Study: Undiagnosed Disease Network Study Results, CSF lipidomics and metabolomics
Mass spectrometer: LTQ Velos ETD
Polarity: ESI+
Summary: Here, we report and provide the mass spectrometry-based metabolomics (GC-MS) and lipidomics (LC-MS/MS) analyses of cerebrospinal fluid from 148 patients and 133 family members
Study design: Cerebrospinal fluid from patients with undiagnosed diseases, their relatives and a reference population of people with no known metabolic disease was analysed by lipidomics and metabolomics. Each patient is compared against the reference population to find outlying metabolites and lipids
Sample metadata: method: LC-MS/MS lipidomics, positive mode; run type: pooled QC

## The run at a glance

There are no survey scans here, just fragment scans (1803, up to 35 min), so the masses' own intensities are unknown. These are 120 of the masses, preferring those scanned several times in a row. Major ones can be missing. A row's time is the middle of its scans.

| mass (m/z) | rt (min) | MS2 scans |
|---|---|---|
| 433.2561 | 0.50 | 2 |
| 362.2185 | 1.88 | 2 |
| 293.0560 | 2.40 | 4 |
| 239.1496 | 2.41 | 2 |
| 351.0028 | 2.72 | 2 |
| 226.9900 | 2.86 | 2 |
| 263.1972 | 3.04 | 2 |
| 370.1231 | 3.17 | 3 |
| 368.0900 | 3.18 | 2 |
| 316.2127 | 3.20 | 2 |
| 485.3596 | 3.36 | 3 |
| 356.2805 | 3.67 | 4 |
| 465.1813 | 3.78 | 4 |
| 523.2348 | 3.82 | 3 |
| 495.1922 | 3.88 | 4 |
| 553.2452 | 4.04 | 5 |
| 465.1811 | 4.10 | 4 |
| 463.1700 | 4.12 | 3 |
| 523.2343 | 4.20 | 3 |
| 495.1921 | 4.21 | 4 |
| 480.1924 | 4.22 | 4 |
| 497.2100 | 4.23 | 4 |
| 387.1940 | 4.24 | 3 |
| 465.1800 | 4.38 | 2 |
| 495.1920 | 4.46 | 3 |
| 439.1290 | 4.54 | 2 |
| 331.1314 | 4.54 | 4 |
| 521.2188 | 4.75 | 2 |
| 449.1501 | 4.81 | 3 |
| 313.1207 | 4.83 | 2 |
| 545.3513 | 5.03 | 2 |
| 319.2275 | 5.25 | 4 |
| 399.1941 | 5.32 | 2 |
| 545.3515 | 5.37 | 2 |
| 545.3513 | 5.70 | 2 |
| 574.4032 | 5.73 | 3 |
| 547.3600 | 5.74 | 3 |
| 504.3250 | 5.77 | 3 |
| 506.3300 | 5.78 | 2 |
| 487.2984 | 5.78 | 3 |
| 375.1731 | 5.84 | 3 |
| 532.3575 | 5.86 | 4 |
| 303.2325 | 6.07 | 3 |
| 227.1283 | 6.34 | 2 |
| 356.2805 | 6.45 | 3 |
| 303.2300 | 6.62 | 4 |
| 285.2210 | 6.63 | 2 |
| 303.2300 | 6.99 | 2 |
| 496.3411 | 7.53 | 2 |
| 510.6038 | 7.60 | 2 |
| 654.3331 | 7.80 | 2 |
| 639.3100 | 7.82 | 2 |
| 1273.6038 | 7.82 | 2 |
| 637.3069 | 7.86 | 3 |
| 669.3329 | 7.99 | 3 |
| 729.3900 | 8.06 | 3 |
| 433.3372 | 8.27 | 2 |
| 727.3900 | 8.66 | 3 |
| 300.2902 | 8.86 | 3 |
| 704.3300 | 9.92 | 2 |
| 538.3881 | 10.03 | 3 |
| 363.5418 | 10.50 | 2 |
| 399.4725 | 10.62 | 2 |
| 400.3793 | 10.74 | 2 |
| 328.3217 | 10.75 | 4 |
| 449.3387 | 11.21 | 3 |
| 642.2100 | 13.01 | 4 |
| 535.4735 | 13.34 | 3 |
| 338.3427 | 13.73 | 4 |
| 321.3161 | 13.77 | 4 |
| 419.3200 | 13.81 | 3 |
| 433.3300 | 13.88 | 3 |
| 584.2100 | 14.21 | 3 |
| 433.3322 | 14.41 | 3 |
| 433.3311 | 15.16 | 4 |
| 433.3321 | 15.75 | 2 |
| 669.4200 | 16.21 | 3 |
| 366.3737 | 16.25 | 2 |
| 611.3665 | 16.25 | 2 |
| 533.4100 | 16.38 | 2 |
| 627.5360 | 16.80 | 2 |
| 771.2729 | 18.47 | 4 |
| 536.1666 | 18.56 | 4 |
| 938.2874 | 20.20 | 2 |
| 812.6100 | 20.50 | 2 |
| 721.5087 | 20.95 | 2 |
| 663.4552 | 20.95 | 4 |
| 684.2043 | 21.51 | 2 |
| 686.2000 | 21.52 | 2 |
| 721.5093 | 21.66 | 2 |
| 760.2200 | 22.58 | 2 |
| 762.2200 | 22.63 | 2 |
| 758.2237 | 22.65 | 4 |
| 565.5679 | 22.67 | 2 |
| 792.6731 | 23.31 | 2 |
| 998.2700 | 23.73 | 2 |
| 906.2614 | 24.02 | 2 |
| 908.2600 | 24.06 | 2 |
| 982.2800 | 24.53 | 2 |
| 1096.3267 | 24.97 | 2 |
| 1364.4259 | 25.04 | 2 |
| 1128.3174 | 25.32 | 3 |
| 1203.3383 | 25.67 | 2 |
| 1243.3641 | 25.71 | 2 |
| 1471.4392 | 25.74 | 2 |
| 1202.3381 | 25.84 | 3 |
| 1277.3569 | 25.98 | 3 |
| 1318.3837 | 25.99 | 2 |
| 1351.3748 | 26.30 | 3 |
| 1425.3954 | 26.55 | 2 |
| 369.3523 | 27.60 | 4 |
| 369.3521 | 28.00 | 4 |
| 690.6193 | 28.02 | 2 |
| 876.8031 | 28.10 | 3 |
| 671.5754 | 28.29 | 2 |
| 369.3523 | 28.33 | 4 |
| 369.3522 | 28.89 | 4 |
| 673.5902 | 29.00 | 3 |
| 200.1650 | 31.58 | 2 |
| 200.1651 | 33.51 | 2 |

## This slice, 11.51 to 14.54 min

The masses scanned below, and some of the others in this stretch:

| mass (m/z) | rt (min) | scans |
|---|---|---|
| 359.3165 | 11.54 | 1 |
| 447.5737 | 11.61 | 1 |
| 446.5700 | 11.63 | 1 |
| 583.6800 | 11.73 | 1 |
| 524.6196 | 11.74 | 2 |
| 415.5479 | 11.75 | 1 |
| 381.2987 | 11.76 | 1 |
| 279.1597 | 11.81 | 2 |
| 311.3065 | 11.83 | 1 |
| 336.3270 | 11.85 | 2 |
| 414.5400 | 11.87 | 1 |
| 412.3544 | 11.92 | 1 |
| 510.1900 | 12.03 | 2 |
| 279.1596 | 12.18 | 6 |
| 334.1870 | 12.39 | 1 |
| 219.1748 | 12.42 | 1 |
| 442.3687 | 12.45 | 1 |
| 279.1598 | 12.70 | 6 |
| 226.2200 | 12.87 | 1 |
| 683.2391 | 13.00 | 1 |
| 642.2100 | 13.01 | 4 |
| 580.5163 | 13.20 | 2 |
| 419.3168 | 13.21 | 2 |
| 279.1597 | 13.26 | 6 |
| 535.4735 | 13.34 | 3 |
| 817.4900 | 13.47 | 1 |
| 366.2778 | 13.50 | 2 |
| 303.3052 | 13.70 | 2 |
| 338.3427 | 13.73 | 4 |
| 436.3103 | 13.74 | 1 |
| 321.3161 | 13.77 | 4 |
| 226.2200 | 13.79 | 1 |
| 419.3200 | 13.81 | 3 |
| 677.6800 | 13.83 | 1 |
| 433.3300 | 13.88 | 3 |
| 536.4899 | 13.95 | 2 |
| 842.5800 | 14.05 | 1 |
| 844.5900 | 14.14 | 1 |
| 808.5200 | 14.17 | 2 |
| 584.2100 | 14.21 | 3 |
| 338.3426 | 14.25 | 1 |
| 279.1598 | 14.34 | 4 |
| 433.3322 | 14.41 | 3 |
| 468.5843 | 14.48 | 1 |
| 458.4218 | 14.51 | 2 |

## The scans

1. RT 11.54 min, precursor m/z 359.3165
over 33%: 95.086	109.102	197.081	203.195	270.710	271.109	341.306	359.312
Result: A weak lead: MG 18:0, C21H42O4, [M+H]+. (p = 0.63).
Assigned peaks:
  95.086: C7H11+
  109.102: C8H13+
  341.306: C21H41O3+

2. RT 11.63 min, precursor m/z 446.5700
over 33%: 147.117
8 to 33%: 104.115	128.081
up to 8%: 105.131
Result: Likely siloxane background ion. This scan alone may not settle the call. (p = 0.93)

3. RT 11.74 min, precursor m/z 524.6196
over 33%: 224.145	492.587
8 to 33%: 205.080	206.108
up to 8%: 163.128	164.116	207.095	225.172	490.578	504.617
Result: Likely inorganic or metal-containing ion. This scan alone may not settle the call. (p = 0.77)

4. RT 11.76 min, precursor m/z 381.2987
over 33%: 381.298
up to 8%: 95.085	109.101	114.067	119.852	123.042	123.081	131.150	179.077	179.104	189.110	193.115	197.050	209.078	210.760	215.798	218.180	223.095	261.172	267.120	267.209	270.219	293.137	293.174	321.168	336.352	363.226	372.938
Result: Ion formula C21H42NaO4+; adduct and structure open. Another ion of the same compound would help confirm this.

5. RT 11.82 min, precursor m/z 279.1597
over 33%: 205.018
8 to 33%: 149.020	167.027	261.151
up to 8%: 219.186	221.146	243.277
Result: Ion formula C16H23O4+; adduct and structure open. This scan alone may not settle the call. Some main peaks are unassigned, so the spectrum may be mixed.

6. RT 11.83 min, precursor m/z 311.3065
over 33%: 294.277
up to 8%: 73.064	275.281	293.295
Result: Best ion formula, uncertain: C19H39N2O+. This scan alone may not settle the call.

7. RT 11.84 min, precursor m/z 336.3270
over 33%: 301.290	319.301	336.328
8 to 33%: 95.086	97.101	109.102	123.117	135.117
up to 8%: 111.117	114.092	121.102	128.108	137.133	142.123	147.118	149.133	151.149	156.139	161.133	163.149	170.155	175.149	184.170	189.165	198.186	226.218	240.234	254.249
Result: Ion formula C22H42NO+; adduct and structure open. (p = 0.99).
Assigned peaks:
  95.086: C7H11+
  97.101: C7H13+
  109.102: C8H13+
  111.117: C8H15+
  114.092: C6H12NO+
  121.102: C9H13+
  123.117: C9H15+
  128.108: C7H14NO+
  135.117: C10H15+
  137.133: C10H17+
  142.123: C8H16NO+
  147.118: C11H15+
  149.133: C11H17+
  151.149: C11H19+
  156.139: C9H18NO+
  161.133: C12H17+
  163.149: C12H19+
  170.155: C10H20NO+
  175.149: C13H19+
  184.170: C11H22NO+
  198.186: C12H24NO+
  226.218: C14H28NO+
  240.234: C15H30NO+
  254.249: C16H32NO+
  301.290: C22H37+
  319.301: C22H39O+
  336.328: C22H42NO+ (precursor)

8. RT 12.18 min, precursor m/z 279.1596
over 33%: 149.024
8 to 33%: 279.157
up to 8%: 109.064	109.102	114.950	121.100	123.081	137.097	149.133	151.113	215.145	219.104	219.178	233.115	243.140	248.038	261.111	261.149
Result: C16H23O4+; most likely C16H22O4 as [M+H]+. No structure assigned. (p = 0.74).
Assigned peaks:
  109.102: C8H13+
  123.081: C8H11O+
  149.024: C8H5O3+
  215.145: C15H19O+
  279.157: C16H23O4+ (precursor)

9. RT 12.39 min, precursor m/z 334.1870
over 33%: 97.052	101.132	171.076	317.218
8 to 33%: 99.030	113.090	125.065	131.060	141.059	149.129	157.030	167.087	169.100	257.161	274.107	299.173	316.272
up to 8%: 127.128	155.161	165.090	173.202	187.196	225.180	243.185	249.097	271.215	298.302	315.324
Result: Small ions: 101.132 C7H17+.

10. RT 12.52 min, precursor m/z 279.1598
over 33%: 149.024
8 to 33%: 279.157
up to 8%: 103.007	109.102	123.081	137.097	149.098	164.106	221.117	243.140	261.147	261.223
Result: C16H23O4+; most likely C16H22O4 as [M+H]+. No structure assigned. (p = 0.75). Class: Benzene and substituted derivatives.
Assigned peaks:
  123.081: C8H11O+
  137.097: C9H13O+
  149.024: C8H5O3+
  221.117: C13H17O3+
  243.140: C16H19O2+
  279.157: C16H23O4+ (precursor)

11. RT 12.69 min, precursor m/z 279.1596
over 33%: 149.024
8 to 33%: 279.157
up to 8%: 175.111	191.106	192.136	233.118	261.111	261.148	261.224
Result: C16H23O4+; most likely C16H22O4 as [M+H]+. No structure assigned. (p = 0.99).
Assigned peaks:
  149.024: C8H5O3+
  279.157: C16H23O4+ (precursor)

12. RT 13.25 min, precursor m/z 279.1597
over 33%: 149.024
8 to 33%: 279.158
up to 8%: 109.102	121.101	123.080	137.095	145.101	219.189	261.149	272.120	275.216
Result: C16H23O4+; most likely C16H22O4 as [M+H]+. No structure assigned. (p = 0.76). Class: Benzene and substituted derivatives.
Assigned peaks:
  149.024: C8H5O3+
  261.149: C16H21O3+
  279.158: C16H23O4+ (precursor)

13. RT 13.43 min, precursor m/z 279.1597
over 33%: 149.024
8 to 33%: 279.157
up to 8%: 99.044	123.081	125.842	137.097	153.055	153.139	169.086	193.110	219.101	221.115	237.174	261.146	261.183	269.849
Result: C16H23O4+; most likely C16H22O4 as [M+H]+. No structure assigned. (p = 0.75).
Assigned peaks:
  137.097: C9H13O+
  149.024: C8H5O3+
  279.157: C16H23O4+ (precursor)

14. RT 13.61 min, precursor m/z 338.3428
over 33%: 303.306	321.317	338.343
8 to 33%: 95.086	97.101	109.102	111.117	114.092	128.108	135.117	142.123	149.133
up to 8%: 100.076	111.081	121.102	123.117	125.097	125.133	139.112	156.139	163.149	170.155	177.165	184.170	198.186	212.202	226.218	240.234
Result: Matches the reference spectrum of FA 22:1 amide: C22H43NO, ion [M+H]+. The chain is known only by its carbons and double bonds.
Assigned peaks:
  97.101: C7H13+
  109.102: C8H13+
  111.117: C8H15+
  114.092: C6H12NO+
  121.102: C9H13+
  123.117: C9H15+
  125.133: C9H17+
  128.108: C7H14NO+
  135.117: C10H15+
  139.112: C9H15O+
  142.123: C8H16NO+
  149.133: C11H17+
  156.139: C9H18NO+
  163.149: C12H19+
  170.155: C10H20NO+
  177.165: C13H21+
  184.170: C11H22NO+
  198.186: C12H24NO+
  212.202: C13H26NO+
  226.218: C14H28NO+
  240.234: C15H30NO+
  303.306: C22H39+
  321.317: C22H41O+
  338.343: C22H44NO+ (precursor)

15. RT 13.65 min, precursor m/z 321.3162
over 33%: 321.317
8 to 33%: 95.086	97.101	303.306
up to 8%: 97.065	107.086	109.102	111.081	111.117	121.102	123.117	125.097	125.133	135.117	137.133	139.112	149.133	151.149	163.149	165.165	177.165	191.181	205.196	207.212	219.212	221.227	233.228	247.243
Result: Comes out with scan 14, and the two masses fit one molecule, C22H43NO, as [M+H]+ there and [M+H-NH3]+ here. So this ion is probably C22H41O+.
Assigned peaks:
  95.086: C7H11+
  97.065: C6H9O+
  97.101: C7H13+
  107.086: C8H11+
  109.102: C8H13+
  111.081: C7H11O+
  111.117: C8H15+
  121.102: C9H13+
  123.117: C9H15+
  125.097: C8H13O+
  125.133: C9H17+
  135.117: C10H15+
  137.133: C10H17+
  139.112: C9H15O+
  149.133: C11H17+
  151.149: C11H19+
  163.149: C12H19+
  165.165: C12H21+
  177.165: C13H21+
  191.181: C14H23+
  205.196: C15H25+
  207.212: C15H27+
  219.212: C16H27+
  221.227: C16H29+
  233.228: C17H29+
  247.243: C18H31+
  303.306: C22H39+
  321.317: C22H41O+ (precursor)

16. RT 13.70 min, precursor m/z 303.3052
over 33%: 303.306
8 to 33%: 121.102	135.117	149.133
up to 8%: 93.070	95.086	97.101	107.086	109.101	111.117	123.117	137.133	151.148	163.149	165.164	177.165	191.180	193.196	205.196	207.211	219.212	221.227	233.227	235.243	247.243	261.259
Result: Ion formula C22H39+; adduct and structure open. (p = 1.00).
Assigned peaks:
  93.070: C7H9+
  95.086: C7H11+
  97.101: C7H13+
  107.086: C8H11+
  109.101: C8H13+
  111.117: C8H15+
  121.102: C9H13+
  123.117: C9H15+
  135.117: C10H15+
  137.133: C10H17+
  149.133: C11H17+
  151.148: C11H19+
  163.149: C12H19+
  165.164: C12H21+
  177.165: C13H21+
  191.180: C14H23+
  193.196: C14H25+
  205.196: C15H25+
  207.211: C15H27+
  219.212: C16H27+
  221.227: C16H29+
  233.227: C17H29+
  247.243: C18H31+
  261.259: C19H33+
  303.306: C22H39+ (precursor)

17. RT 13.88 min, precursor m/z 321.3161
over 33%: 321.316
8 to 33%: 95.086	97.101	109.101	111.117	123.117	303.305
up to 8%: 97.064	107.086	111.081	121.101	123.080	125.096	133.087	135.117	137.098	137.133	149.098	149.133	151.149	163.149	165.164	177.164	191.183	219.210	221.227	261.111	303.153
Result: This mass peaks at the same time as that of scan 14, and together they fit one molecule, C22H43NO, as [M+H]+ there and [M+H-NH3]+ here. That would make the ion C22H41O+.
Assigned peaks:
  95.086: C7H11+
  97.064: C6H9O+
  97.101: C7H13+
  107.086: C8H11+
  109.101: C8H13+
  111.081: C7H11O+
  111.117: C8H15+
  121.101: C9H13+
  123.117: C9H15+
  125.096: C8H13O+
  135.117: C10H15+
  137.133: C10H17+
  149.133: C11H17+
  151.149: C11H19+
  163.149: C12H19+
  165.164: C12H21+
  177.164: C13H21+
  219.210: C16H27+
  221.227: C16H29+
  303.305: C22H39+
  321.316: C22H41O+ (precursor)

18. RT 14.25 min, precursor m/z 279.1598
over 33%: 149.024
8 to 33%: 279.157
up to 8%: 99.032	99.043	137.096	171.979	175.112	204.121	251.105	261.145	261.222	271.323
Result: C16H23O4+; most likely C16H22O4 as [M+H]+. No structure assigned. (p = 0.98).
Assigned peaks:
  137.096: C9H13O+
  149.024: C8H5O3+
  279.157: C16H23O4+ (precursor)

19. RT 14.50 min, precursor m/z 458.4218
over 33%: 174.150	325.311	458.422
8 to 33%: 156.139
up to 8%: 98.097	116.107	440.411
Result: C27H56NO4+; most likely C27H55NO4 as [M+H]+. No structure assigned. (p = 0.94).
Assigned peaks:
  156.139: C9H18NO+
  174.150: C9H20NO2+
  325.311: C21H41O2+
  440.411: C27H54NO3+
  458.422: C27H56NO4+ (precursor)
Structure candidates for C27H55NO4 [M+H]+, most likely first:
  CCCCCCCCCCCCCCCCCC(=O)OC(C)CN(CC(C)O)CC(C)O (in silico) 0.10
  none of these 0.90

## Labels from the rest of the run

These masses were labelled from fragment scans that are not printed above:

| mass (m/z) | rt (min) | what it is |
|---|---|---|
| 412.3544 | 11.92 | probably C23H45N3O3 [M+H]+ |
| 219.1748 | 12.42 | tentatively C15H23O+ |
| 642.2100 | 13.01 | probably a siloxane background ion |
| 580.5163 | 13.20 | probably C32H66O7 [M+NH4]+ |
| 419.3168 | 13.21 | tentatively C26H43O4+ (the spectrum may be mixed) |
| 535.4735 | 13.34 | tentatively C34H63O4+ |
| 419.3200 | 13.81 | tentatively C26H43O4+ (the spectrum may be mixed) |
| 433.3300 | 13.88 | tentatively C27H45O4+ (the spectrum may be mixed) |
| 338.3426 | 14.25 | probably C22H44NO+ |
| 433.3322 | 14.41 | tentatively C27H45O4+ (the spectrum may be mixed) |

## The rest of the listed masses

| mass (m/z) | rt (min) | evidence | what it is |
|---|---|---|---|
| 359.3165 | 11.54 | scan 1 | tentatively MG 18:0, C21H42O4 [M+H]+ |
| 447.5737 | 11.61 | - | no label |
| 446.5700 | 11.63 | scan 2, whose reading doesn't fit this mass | no label |
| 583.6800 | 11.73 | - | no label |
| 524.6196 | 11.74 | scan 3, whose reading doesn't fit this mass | no label |
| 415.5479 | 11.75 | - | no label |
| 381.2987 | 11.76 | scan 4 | probably C21H42NaO4+ |
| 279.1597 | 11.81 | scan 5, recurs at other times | probably C16H23O4+ (the spectrum may be mixed) (perhaps background, or a peak's tail) |
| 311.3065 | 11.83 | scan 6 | tentatively C19H39N2O+ |
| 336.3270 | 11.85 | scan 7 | C22H42NO+ |
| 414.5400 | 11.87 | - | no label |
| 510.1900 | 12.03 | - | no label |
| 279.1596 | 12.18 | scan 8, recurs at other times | probably C16H22O4 [M+H]+ (perhaps background, or a peak's tail) |
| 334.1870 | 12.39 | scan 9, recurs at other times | no label (perhaps background, or a peak's tail) |
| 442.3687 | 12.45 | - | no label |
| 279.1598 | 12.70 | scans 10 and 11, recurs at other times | probably C16H22O4 [M+H]+ (perhaps background, or a peak's tail) |
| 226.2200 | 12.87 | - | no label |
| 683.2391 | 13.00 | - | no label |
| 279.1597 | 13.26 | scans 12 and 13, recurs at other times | probably C16H22O4 [M+H]+ (perhaps background, or a peak's tail) |
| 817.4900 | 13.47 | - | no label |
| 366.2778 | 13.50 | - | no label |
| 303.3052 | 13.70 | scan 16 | C22H39+ |
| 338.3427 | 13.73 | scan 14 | putatively FA 22:1 amide, C22H43NO [M+H]+, usually a lab contaminant |
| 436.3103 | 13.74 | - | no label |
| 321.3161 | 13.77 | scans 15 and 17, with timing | probably [M+H-NH3]+ of the molecule that gives 338.3427 (putatively FA 22:1 amide), usually a lab contaminant |
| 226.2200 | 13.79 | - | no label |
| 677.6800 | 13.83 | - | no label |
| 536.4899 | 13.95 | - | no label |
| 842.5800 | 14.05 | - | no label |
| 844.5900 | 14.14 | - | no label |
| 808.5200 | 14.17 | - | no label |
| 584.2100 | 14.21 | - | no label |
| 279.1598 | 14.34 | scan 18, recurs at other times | probably C16H22O4 [M+H]+ (perhaps background, or a peak's tail) |
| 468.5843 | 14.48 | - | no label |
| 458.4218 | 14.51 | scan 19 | probably C27H55NO4 [M+H]+ |

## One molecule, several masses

- At 13.73 min, 2 masses probably come from one molecule, putatively FA 22:1 amide (C22H43NO), usually a lab contaminant: 338.3427 [M+H]+ and 321.3161 [M+H-NH3]+.